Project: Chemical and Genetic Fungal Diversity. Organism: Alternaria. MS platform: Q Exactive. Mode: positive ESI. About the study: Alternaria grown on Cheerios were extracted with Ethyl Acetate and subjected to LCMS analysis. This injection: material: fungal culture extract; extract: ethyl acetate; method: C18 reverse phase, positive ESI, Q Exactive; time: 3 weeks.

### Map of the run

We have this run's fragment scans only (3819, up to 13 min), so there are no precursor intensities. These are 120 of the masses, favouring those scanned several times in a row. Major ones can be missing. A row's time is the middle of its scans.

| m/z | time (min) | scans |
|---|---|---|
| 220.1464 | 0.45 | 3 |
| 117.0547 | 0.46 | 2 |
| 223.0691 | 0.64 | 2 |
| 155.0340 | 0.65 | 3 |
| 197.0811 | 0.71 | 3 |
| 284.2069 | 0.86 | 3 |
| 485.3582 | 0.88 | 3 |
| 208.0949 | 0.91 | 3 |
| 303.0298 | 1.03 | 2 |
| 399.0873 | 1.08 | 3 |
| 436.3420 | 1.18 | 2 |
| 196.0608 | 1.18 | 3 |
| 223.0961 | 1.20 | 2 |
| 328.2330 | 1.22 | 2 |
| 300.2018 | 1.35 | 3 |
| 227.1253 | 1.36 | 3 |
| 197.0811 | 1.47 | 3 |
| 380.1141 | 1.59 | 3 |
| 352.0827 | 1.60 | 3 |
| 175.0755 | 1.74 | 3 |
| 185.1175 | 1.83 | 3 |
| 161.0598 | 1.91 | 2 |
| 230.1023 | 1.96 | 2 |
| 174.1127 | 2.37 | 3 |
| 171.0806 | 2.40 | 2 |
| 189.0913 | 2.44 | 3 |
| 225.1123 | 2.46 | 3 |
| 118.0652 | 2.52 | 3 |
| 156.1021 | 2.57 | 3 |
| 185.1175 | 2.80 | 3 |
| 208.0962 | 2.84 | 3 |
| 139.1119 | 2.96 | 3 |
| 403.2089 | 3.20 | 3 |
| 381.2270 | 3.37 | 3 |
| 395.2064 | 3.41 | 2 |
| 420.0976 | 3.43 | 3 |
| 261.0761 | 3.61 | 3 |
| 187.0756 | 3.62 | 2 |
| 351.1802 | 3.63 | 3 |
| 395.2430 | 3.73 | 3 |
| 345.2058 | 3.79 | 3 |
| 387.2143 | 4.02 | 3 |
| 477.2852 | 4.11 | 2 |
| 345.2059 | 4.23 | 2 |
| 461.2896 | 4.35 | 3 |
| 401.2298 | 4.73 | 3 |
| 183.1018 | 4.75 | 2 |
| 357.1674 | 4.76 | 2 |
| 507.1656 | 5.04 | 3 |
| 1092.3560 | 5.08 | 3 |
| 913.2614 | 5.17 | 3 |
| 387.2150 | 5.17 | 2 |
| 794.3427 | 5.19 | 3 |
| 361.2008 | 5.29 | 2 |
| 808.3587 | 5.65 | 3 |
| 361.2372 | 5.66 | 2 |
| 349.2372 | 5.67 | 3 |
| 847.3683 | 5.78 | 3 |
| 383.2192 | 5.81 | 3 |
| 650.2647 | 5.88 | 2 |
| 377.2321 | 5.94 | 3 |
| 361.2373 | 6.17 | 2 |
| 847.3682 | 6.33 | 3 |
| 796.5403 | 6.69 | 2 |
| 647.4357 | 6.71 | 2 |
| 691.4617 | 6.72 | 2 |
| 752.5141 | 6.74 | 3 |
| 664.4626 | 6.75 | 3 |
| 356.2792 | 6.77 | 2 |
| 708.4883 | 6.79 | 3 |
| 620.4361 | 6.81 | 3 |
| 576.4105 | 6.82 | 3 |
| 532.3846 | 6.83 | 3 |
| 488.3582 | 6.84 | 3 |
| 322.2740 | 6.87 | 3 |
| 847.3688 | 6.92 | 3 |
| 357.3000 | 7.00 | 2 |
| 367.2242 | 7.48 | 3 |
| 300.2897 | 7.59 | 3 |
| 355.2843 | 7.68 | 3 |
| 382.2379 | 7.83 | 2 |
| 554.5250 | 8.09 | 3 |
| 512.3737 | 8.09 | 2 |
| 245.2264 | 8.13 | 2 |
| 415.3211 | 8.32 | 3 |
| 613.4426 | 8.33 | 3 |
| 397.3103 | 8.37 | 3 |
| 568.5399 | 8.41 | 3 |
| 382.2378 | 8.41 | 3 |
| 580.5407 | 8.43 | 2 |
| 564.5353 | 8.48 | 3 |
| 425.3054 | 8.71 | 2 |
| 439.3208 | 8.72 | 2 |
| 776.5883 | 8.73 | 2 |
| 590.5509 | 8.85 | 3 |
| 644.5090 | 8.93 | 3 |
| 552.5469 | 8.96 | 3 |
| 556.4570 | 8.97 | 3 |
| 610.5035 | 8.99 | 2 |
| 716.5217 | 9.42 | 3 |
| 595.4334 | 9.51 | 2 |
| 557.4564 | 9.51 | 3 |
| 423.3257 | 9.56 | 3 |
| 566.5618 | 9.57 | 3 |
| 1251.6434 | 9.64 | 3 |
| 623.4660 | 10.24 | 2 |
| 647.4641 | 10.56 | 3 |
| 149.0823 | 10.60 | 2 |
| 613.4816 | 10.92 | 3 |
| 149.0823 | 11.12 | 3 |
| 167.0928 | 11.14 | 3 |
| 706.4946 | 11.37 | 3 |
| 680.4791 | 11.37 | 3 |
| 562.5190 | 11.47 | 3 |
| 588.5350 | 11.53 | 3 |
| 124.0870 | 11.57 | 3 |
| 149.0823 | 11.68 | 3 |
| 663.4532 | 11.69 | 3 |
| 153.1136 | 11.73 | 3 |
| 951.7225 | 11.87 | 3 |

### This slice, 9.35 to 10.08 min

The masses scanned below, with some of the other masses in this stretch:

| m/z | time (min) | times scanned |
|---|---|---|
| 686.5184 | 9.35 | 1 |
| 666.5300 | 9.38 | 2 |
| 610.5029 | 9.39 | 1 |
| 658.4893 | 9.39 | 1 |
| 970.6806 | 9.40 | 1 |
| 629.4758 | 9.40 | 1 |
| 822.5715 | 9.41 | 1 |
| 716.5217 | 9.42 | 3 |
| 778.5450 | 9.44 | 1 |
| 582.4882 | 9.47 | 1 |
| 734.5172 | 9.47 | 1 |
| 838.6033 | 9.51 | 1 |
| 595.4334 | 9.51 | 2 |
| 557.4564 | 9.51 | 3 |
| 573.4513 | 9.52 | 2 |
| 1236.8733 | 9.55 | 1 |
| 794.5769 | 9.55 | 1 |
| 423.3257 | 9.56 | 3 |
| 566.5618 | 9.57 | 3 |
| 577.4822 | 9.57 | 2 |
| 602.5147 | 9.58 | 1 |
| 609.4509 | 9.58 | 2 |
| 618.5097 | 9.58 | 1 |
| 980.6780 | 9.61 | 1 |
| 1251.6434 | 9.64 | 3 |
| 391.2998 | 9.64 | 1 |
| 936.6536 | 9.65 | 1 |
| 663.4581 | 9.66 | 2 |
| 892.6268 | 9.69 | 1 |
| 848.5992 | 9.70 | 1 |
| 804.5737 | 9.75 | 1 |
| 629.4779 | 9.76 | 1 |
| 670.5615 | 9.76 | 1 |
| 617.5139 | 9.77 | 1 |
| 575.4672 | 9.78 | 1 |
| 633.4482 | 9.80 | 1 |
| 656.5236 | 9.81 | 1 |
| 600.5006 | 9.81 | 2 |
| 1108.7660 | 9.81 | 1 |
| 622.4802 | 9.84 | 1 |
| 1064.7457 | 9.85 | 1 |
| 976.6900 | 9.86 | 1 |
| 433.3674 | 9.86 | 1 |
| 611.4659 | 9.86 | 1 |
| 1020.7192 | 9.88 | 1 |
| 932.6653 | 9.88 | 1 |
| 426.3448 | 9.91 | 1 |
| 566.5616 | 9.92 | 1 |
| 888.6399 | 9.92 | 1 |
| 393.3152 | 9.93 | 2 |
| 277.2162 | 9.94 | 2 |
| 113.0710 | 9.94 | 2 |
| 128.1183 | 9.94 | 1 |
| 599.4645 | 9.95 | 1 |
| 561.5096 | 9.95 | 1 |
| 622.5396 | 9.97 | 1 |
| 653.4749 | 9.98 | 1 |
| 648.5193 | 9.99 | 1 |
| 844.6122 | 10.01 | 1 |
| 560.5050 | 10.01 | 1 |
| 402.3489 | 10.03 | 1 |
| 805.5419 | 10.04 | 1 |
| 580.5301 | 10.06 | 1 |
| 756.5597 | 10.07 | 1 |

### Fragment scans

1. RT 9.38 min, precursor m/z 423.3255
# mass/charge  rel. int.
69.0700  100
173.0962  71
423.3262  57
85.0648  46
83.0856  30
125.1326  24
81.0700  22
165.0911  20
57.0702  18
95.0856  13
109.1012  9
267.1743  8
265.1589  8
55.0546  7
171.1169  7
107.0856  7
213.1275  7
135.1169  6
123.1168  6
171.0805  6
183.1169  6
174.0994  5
The ion is C29H43O2+.
Structure candidates for C29H42O2 [M+H]+, most likely first: 0.06 COC1CC2(C)C(CCC2C(C)C=CC(C)C(C)C)c2cc3c(c(C)c21)CC(=O)CC3 (in silico); 0.05 COC1CC(C(C)C=CC(C)C(C)C)C2(C)CCC3C(=C12)C=CC1=CC(=O)CCC13C; 0.89 something else
Peak assignments: 423.3262 C29H43O2+ (precursor); 267.1743 C19H23O+ (loss of C10H20O); 265.1589 C19H21O+ (loss of C10H22O); 213.1275 C15H17O+; 183.1169 C14H15+; 173.0962 C12H13O+; 171.1169 C13H15+; 171.0805 C12H11O+; 165.0911 C10H13O2+; 135.1169 C10H15+; 125.1326 C9H17+; 123.1168 C9H15+; 109.1012 C8H13+; 107.0856 C8H11+; 95.0856 C7H11+; 85.0648 C5H9O+; 83.0856 C6H11+; 81.0700 C6H9+; 69.0700 C5H9+; 57.0702 C4H9+; 55.0546 C4H7+

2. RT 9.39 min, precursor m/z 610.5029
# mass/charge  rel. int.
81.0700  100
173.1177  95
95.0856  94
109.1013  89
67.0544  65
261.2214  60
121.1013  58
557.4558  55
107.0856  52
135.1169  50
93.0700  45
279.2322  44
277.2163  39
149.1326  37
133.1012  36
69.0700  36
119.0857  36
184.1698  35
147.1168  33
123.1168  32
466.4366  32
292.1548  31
The ion is C36H68NO6+.
Peak assignments: 557.4558 C36H61O4+ (loss of 2 H2O + NH3); 292.1548 C16H22NO4+; 279.2322 C18H31O2+; 277.2163 C18H29O2+; 261.2214 C18H29O+; 184.1698 C11H22NO+; 173.1177 C9H17O3+; 149.1326 C11H17+; 147.1168 C11H15+; 135.1169 C10H15+; 133.1012 C10H13+; 123.1168 C9H15+; 119.0857 C9H11+; 109.1013 C8H13+; 107.0856 C8H11+; 95.0856 C7H11+; 93.0700 C7H9+; 81.0700 C6H9+; 69.0700 C5H9+; 67.0544 C5H7+

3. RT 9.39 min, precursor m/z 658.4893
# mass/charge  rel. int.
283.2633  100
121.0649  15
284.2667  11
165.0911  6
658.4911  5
Best ion formula, uncertain: C36H68NO9+.
Peak assignments: 658.4911 C36H68NO9+ (precursor); 283.2633 C18H35O2+; 165.0911 C10H13O2+; 121.0649 C8H9O+

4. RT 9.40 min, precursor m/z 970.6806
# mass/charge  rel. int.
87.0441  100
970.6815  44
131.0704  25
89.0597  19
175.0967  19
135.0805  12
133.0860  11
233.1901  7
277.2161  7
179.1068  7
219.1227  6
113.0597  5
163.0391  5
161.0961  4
Low-mass fragments fit 135.0805 C9H11O+, 133.0860 C6H13O3+, 131.0704 C6H11O3+, 89.0597 C4H9O2+, 87.0441 C4H7O2+. Often a marker: 89.0597 (polyethylene glycol unit); isomers are possible.

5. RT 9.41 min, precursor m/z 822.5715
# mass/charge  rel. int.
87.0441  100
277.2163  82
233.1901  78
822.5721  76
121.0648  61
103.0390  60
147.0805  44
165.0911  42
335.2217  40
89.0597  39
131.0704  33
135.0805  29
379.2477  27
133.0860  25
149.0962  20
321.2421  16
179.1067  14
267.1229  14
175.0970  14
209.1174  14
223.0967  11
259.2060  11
Low-mass fragments fit 165.0911 C10H13O2+, 149.0962 C10H13O+, 135.0805 C9H11O+, 133.0860 C6H13O3+, 131.0704 C6H11O3+, 121.0648 C8H9O+, 103.0390 C4H7O3+, 89.0597 C4H9O2+, 87.0441 C4H7O2+. Often a marker: 133.0860 (polyethylene glycol unit), 89.0597 (polyethylene glycol unit); isomers are possible.

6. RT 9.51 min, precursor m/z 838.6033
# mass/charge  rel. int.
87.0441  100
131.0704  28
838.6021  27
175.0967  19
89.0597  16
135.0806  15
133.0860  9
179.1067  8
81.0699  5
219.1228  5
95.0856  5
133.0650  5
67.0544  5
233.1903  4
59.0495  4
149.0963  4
Low-mass fragments fit 135.0806 C9H11O+, 133.0860 C6H13O3+, 131.0704 C6H11O3+, 89.0597 C4H9O2+, 87.0441 C4H7O2+, 81.0699 C6H9+. Often a marker: 89.0597 (polyethylene glycol unit); isomers are possible.

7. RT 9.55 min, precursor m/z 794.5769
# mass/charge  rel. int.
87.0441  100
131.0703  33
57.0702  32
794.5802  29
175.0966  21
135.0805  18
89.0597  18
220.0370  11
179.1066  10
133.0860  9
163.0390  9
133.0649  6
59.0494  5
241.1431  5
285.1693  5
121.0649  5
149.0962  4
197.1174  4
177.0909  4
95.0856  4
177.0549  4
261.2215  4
Low-mass fragments fit 135.0805 C9H11O+, 133.0860 C6H13O3+, 131.0703 C6H11O3+, 89.0597 C4H9O2+, 87.0441 C4H7O2+, 57.0702 C4H9+. Often a marker: 89.0597 (polyethylene glycol unit); isomers are possible.

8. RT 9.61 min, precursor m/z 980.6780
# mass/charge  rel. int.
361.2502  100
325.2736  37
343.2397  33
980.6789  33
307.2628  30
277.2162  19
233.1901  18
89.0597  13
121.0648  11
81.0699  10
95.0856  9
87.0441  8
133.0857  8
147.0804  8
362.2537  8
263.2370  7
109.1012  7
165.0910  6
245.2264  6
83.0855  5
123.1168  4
Low-mass fragments fit 133.0857 C6H13O3+, 121.0648 C8H9O+, 109.1012 C8H13+, 95.0856 C7H11+, 89.0597 C4H9O2+, 87.0441 C4H7O2+, 81.0699 C6H9+.

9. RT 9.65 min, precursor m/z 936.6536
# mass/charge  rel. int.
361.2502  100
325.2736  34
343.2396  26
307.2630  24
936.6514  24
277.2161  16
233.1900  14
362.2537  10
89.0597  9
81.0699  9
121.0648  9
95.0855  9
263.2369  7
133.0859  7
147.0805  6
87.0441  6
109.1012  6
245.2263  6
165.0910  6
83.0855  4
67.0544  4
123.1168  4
A weak lead: PI 40:2, C49H91O13P, [M+NH4]+.
Peak assignments: 936.6514 C49H95NO13P+ (precursor); 361.2502 C19H38O4P+; 343.2396 C19H36O3P+; 325.2736 C20H37O3+; 307.2630 C20H35O2+; 277.2161 C18H29O2+; 263.2369 C18H31O+; 245.2263 C18H29+; 233.1900 C16H25O+; 165.0910 C10H13O2+; 147.0805 C10H11O+; 123.1168 C9H15+; 121.0648 C8H9O+; 109.1012 C8H13+; 95.0855 C7H11+; 87.0441 C4H7O2+; 83.0855 C6H11+; 81.0699 C6H9+; 67.0544 C5H7+

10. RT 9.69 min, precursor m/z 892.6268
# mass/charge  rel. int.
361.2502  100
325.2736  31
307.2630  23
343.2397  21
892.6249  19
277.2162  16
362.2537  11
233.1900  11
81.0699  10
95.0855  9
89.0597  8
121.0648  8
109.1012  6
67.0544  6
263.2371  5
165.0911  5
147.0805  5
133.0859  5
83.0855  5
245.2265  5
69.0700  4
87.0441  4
Low-mass fragments fit 165.0911 C10H13O2+, 121.0648 C8H9O+, 109.1012 C8H13+, 95.0855 C7H11+, 89.0597 C4H9O2+, 81.0699 C6H9+, 67.0544 C5H7+.

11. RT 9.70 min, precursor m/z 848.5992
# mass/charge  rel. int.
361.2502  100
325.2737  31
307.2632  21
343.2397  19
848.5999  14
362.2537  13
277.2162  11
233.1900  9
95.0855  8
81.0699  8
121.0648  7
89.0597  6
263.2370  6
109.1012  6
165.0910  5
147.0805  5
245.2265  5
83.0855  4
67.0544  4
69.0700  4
Low-mass fragments fit 121.0648 C8H9O+, 109.1012 C8H13+, 95.0855 C7H11+, 89.0597 C4H9O2+, 81.0699 C6H9+.

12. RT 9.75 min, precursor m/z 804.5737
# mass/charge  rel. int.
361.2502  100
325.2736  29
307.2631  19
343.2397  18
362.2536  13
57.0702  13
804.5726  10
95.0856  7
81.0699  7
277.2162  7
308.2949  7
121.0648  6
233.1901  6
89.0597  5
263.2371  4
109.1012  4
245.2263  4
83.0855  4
Low-mass fragments fit 121.0648 C8H9O+, 95.0856 C7H11+, 81.0699 C6H9+, 57.0702 C4H9+.

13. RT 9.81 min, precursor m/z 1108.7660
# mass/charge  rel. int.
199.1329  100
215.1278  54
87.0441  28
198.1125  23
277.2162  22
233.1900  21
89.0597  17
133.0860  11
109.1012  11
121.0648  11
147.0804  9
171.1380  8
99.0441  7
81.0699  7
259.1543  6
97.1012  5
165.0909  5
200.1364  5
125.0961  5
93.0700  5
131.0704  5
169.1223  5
Low-mass fragments fit 171.1380 C10H19O2+, 133.0860 C6H13O3+, 125.0961 C8H13O+, 121.0648 C8H9O+, 109.1012 C8H13+, 99.0441 C5H7O2+, 97.1012 C7H13+, 89.0597 C4H9O2+, 87.0441 C4H7O2+, 81.0699 C6H9+. Often a marker: 89.0597 (polyethylene glycol unit); isomers are possible.

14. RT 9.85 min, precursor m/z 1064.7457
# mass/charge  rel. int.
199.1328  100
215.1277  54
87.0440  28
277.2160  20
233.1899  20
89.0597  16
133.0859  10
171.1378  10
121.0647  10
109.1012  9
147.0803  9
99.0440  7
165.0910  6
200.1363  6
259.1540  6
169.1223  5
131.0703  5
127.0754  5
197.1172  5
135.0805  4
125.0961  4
Low-mass fragments fit 171.1378 C10H19O2+, 169.1223 C10H17O2+, 133.0859 C6H13O3+, 121.0647 C8H9O+, 109.1012 C8H13+, 99.0440 C5H7O2+, 89.0597 C4H9O2+, 87.0440 C4H7O2+. Often a marker: 89.0597 (polyethylene glycol unit); isomers are possible.

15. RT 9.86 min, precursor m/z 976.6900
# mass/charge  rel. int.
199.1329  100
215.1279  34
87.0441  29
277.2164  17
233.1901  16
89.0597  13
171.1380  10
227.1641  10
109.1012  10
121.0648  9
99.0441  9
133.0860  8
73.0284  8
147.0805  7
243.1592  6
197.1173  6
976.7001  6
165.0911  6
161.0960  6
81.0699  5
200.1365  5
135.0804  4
Low-mass fragments fit 171.1380 C10H19O2+, 133.0860 C6H13O3+, 121.0648 C8H9O+, 109.1012 C8H13+, 99.0441 C5H7O2+, 89.0597 C4H9O2+, 87.0441 C4H7O2+, 81.0699 C6H9+, 73.0284 C3H5O2+.

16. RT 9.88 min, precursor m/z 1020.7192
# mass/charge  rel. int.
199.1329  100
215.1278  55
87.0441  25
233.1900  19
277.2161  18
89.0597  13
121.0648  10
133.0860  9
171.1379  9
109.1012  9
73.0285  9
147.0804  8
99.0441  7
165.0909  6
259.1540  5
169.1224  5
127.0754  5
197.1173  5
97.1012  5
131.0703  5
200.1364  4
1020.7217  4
Low-mass fragments fit 171.1379 C10H19O2+, 169.1224 C10H17O2+, 133.0860 C6H13O3+, 121.0648 C8H9O+, 109.1012 C8H13+, 99.0441 C5H7O2+, 89.0597 C4H9O2+, 87.0441 C4H7O2+, 73.0285 C3H5O2+.

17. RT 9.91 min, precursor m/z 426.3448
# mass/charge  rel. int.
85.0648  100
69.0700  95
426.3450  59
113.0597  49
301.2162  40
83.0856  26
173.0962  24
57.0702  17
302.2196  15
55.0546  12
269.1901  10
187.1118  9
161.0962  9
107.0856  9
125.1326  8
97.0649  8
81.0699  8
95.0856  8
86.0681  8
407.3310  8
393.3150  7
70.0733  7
Best ion formula, uncertain: C29H45O2+. The selected precursor is its M+1 isotope peak.

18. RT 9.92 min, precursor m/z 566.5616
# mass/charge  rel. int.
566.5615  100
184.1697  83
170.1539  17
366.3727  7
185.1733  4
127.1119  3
C35H72N3O2+; most likely C35H71N3O2 as [M+H]+. No structure assigned. Likely class: Fatty Acyls.
Structure candidates for C35H71N3O2 [M+H]+, most likely first: 0.14 CCCCCCCCCCCCCCCCCCCC(=O)NCCCCNCCCNC(=O)CCCCCCC (in silico); 0.86 something else
Peak assignments: 566.5615 C35H72N3O2+ (precursor); 366.3727 C24H48NO+; 184.1697 C11H22NO+; 170.1539 C10H20NO+; 127.1119 C8H15O+

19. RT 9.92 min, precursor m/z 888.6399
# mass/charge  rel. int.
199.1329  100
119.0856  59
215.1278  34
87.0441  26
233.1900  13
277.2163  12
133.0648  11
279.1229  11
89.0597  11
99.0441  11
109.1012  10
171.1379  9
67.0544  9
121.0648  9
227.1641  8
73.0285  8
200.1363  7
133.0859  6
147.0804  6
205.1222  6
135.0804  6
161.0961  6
Low-mass fragments fit 171.1379 C10H19O2+, 135.0804 C9H11O+, 133.0859 C6H13O3+, 121.0648 C8H9O+, 119.0856 C9H11+, 109.1012 C8H13+, 99.0441 C5H7O2+, 89.0597 C4H9O2+, 87.0441 C4H7O2+, 73.0285 C3H5O2+, 67.0544 C5H7+.

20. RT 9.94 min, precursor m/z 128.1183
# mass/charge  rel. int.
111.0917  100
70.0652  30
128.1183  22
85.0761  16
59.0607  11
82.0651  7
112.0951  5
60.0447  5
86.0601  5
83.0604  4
The ion is C6H14N3+.
Structure candidates for C6H13N3 [M+H]+, most likely first: 0.10 2-(2-methyl-4,5-dihydroimidazol-1-yl)ethanamine, CC1=NCCN1CCN; 0.90 something else
Peak assignments: 128.1183 C6H14N3+ (precursor); 111.0917 C6H11N2+ (loss of NH3); 85.0761 C4H9N2+ (loss of C2H5N); 83.0604 C4H7N2+ (loss of C2H7N); 82.0651 C5H8N+ (loss of CH6N2); 70.0652 C4H8N+ (loss of C2H6N2); 59.0607 C2H7N2+ (loss of C4H7N)

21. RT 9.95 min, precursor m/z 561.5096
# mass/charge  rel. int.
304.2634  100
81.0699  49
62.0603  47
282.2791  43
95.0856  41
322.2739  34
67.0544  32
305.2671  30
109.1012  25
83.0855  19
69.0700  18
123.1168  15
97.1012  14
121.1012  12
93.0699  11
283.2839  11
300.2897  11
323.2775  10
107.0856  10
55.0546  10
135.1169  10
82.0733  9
Low-mass fragments fit 135.1169 C10H15+, 123.1168 C9H15+, 109.1012 C8H13+, 107.0856 C8H11+, 97.1012 C7H13+, 95.0856 C7H11+, 93.0699 C7H9+, 83.0855 C6H11+, 81.0699 C6H9+, 69.0700 C5H9+, 67.0544 C5H7+, 62.0603 C2H8NO+, 55.0546 C4H7+.

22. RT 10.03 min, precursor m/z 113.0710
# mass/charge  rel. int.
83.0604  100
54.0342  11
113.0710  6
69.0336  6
The ion is C5H9N2O+.
Structure candidates for C5H8N2O [M+H]+, most likely first: 0.24 2H-pyrimidin-1-ylmethanol, OCN1C=CC=NC1; 0.03 N#CCCN1COC1 (in silico); 0.73 something else
Peak assignments: 113.0710 C5H9N2O+ (precursor); 83.0604 C4H7N2+ (loss of CH2O); 69.0336 C4H5O+ (loss of CH4N2); 54.0342 C3H4N+ (loss of C2H5NO)

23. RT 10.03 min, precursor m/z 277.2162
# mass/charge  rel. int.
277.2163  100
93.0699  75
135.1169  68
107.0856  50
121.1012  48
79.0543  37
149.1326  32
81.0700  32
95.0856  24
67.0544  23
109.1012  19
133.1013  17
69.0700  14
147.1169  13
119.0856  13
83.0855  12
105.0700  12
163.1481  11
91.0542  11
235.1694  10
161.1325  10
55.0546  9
The ion is C18H29O2+.
Peak assignments: 277.2163 C18H29O2+ (precursor); 235.1694 C15H23O2+ (loss of C3H6); 163.1481 C12H19+ (loss of C6H10O2); 161.1325 C12H17+ (loss of C6H12O2); 149.1326 C11H17+ (loss of C7H12O2); 147.1169 C11H15+ (loss of C7H14O2); 135.1169 C10H15+ (loss of C8H14O2); 133.1013 C10H13+ (loss of C8H16O2); 119.0856 C9H11+ (loss of C9H18O2); 109.1012 C8H13+ (loss of C10H16O2); 107.0856 C8H11+ (loss of C10H18O2); 105.0700 C8H9+ (loss of C10H20O2); 95.0856 C7H11+ (loss of C11H18O2); 93.0699 C7H9+ (loss of C11H20O2); 91.0542 C7H7+ (loss of C11H22O2); 83.0855 C6H11+ (loss of C12H18O2); 81.0700 C6H9+ (loss of C12H20O2); 79.0543 C6H7+ (loss of C12H22O2); 69.0700 C5H9+; 67.0544 C5H7+; 55.0546 C4H7+

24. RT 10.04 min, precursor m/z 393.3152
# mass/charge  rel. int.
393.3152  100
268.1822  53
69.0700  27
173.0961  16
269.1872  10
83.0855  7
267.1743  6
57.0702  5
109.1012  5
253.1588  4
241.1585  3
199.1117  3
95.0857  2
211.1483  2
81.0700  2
The ion is C28H41O+.
Peak assignments: 393.3152 C28H41O+ (precursor); 268.1822 C19H24O+•; 267.1743 C19H23O+ (loss of C9H18); 253.1588 C18H21O+ (loss of C10H20); 241.1585 C17H21O+ (loss of C11H20); 211.1483 C16H19+ (loss of C12H22O); 199.1117 C14H15O+ (loss of C14H26); 173.0961 C12H13O+; 109.1012 C8H13+; 95.0857 C7H11+; 83.0855 C6H11+; 81.0700 C6H9+; 69.0700 C5H9+; 57.0702 C4H9+

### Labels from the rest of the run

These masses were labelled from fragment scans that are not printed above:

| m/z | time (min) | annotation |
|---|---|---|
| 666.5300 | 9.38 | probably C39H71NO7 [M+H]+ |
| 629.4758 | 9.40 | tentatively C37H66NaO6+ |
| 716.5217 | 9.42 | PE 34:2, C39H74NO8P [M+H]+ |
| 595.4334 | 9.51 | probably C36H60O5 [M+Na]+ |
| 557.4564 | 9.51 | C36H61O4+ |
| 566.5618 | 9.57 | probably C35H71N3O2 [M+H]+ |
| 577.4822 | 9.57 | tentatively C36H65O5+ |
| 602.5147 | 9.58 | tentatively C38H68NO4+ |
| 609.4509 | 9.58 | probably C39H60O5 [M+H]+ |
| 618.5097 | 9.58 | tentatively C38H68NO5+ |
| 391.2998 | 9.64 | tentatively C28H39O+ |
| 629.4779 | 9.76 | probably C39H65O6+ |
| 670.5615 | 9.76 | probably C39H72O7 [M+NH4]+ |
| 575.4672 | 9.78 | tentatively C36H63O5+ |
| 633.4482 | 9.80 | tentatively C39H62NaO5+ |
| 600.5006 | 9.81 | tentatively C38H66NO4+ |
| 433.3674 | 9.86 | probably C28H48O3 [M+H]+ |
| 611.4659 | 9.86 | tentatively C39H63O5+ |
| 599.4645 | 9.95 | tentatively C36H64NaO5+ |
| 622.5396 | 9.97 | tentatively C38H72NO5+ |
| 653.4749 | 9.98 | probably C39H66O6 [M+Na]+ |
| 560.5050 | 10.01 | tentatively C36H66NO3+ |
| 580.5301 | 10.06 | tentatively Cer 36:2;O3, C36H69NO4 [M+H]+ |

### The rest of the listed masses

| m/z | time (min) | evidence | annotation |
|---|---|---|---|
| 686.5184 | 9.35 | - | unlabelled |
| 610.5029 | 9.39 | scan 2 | C36H68NO6+ |
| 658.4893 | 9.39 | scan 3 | tentatively C36H68NO9+ |
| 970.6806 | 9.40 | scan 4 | unlabelled |
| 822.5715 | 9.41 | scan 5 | unlabelled |
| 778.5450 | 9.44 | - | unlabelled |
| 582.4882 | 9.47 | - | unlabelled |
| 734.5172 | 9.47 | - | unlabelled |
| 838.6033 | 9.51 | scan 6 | unlabelled |
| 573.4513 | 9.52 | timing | probably [M+H]+ of the molecule that gives 595.4334 (C36H60O5) |
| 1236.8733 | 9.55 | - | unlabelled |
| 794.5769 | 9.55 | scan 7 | unlabelled |
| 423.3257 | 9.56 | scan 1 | C29H43O2+ |
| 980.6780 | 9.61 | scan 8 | unlabelled |
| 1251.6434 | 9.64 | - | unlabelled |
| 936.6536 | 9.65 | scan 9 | tentatively PI 40:2, C49H91O13P [M+NH4]+ |
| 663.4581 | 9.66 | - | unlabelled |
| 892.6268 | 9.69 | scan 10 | unlabelled |
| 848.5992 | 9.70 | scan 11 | unlabelled |
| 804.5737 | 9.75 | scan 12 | unlabelled |
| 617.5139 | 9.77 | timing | probably [M+H-2H2O]+ of the molecule that gives 670.5615 (C39H72O7) |
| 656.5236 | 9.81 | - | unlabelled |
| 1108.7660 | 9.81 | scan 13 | unlabelled |
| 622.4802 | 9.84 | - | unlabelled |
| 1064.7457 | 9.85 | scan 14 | unlabelled |
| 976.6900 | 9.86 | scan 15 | unlabelled |
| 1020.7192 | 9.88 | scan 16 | unlabelled |
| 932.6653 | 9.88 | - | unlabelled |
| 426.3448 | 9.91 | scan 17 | perhaps an isotope peak of C29H45O2+ |
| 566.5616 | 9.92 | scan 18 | probably C35H71N3O2 [M+H]+ |
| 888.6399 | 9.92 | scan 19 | unlabelled |
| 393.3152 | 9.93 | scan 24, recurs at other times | C28H41O+ (perhaps background, or a peak's tail) |
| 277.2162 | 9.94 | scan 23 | C18H29O2+ |
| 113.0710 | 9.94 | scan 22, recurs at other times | C5H9N2O+ (perhaps background, or a peak's tail) |
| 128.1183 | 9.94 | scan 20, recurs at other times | C6H14N3+ (perhaps background, or a peak's tail) |
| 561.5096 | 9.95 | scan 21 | unlabelled |
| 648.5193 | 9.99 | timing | probably [M+NH4]+ of the molecule that gives 653.4749 (C39H66O6) |
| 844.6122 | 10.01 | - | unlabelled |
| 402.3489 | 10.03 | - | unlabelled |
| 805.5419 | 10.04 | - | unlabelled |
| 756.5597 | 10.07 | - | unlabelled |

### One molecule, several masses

- At 9.51 min, 2 masses probably come from one molecule, C36H60O5: 595.4334 [M+Na]+ and 573.4513 [M+H]+.
- At 9.76 min, 2 masses probably come from one molecule, C39H72O7: 670.5615 [M+NH4]+ and 617.5139 [M+H-2H2O]+.
- At 9.98 min, 2 masses probably come from one molecule, C39H66O6: 653.4749 [M+Na]+ and 648.5193 [M+NH4]+.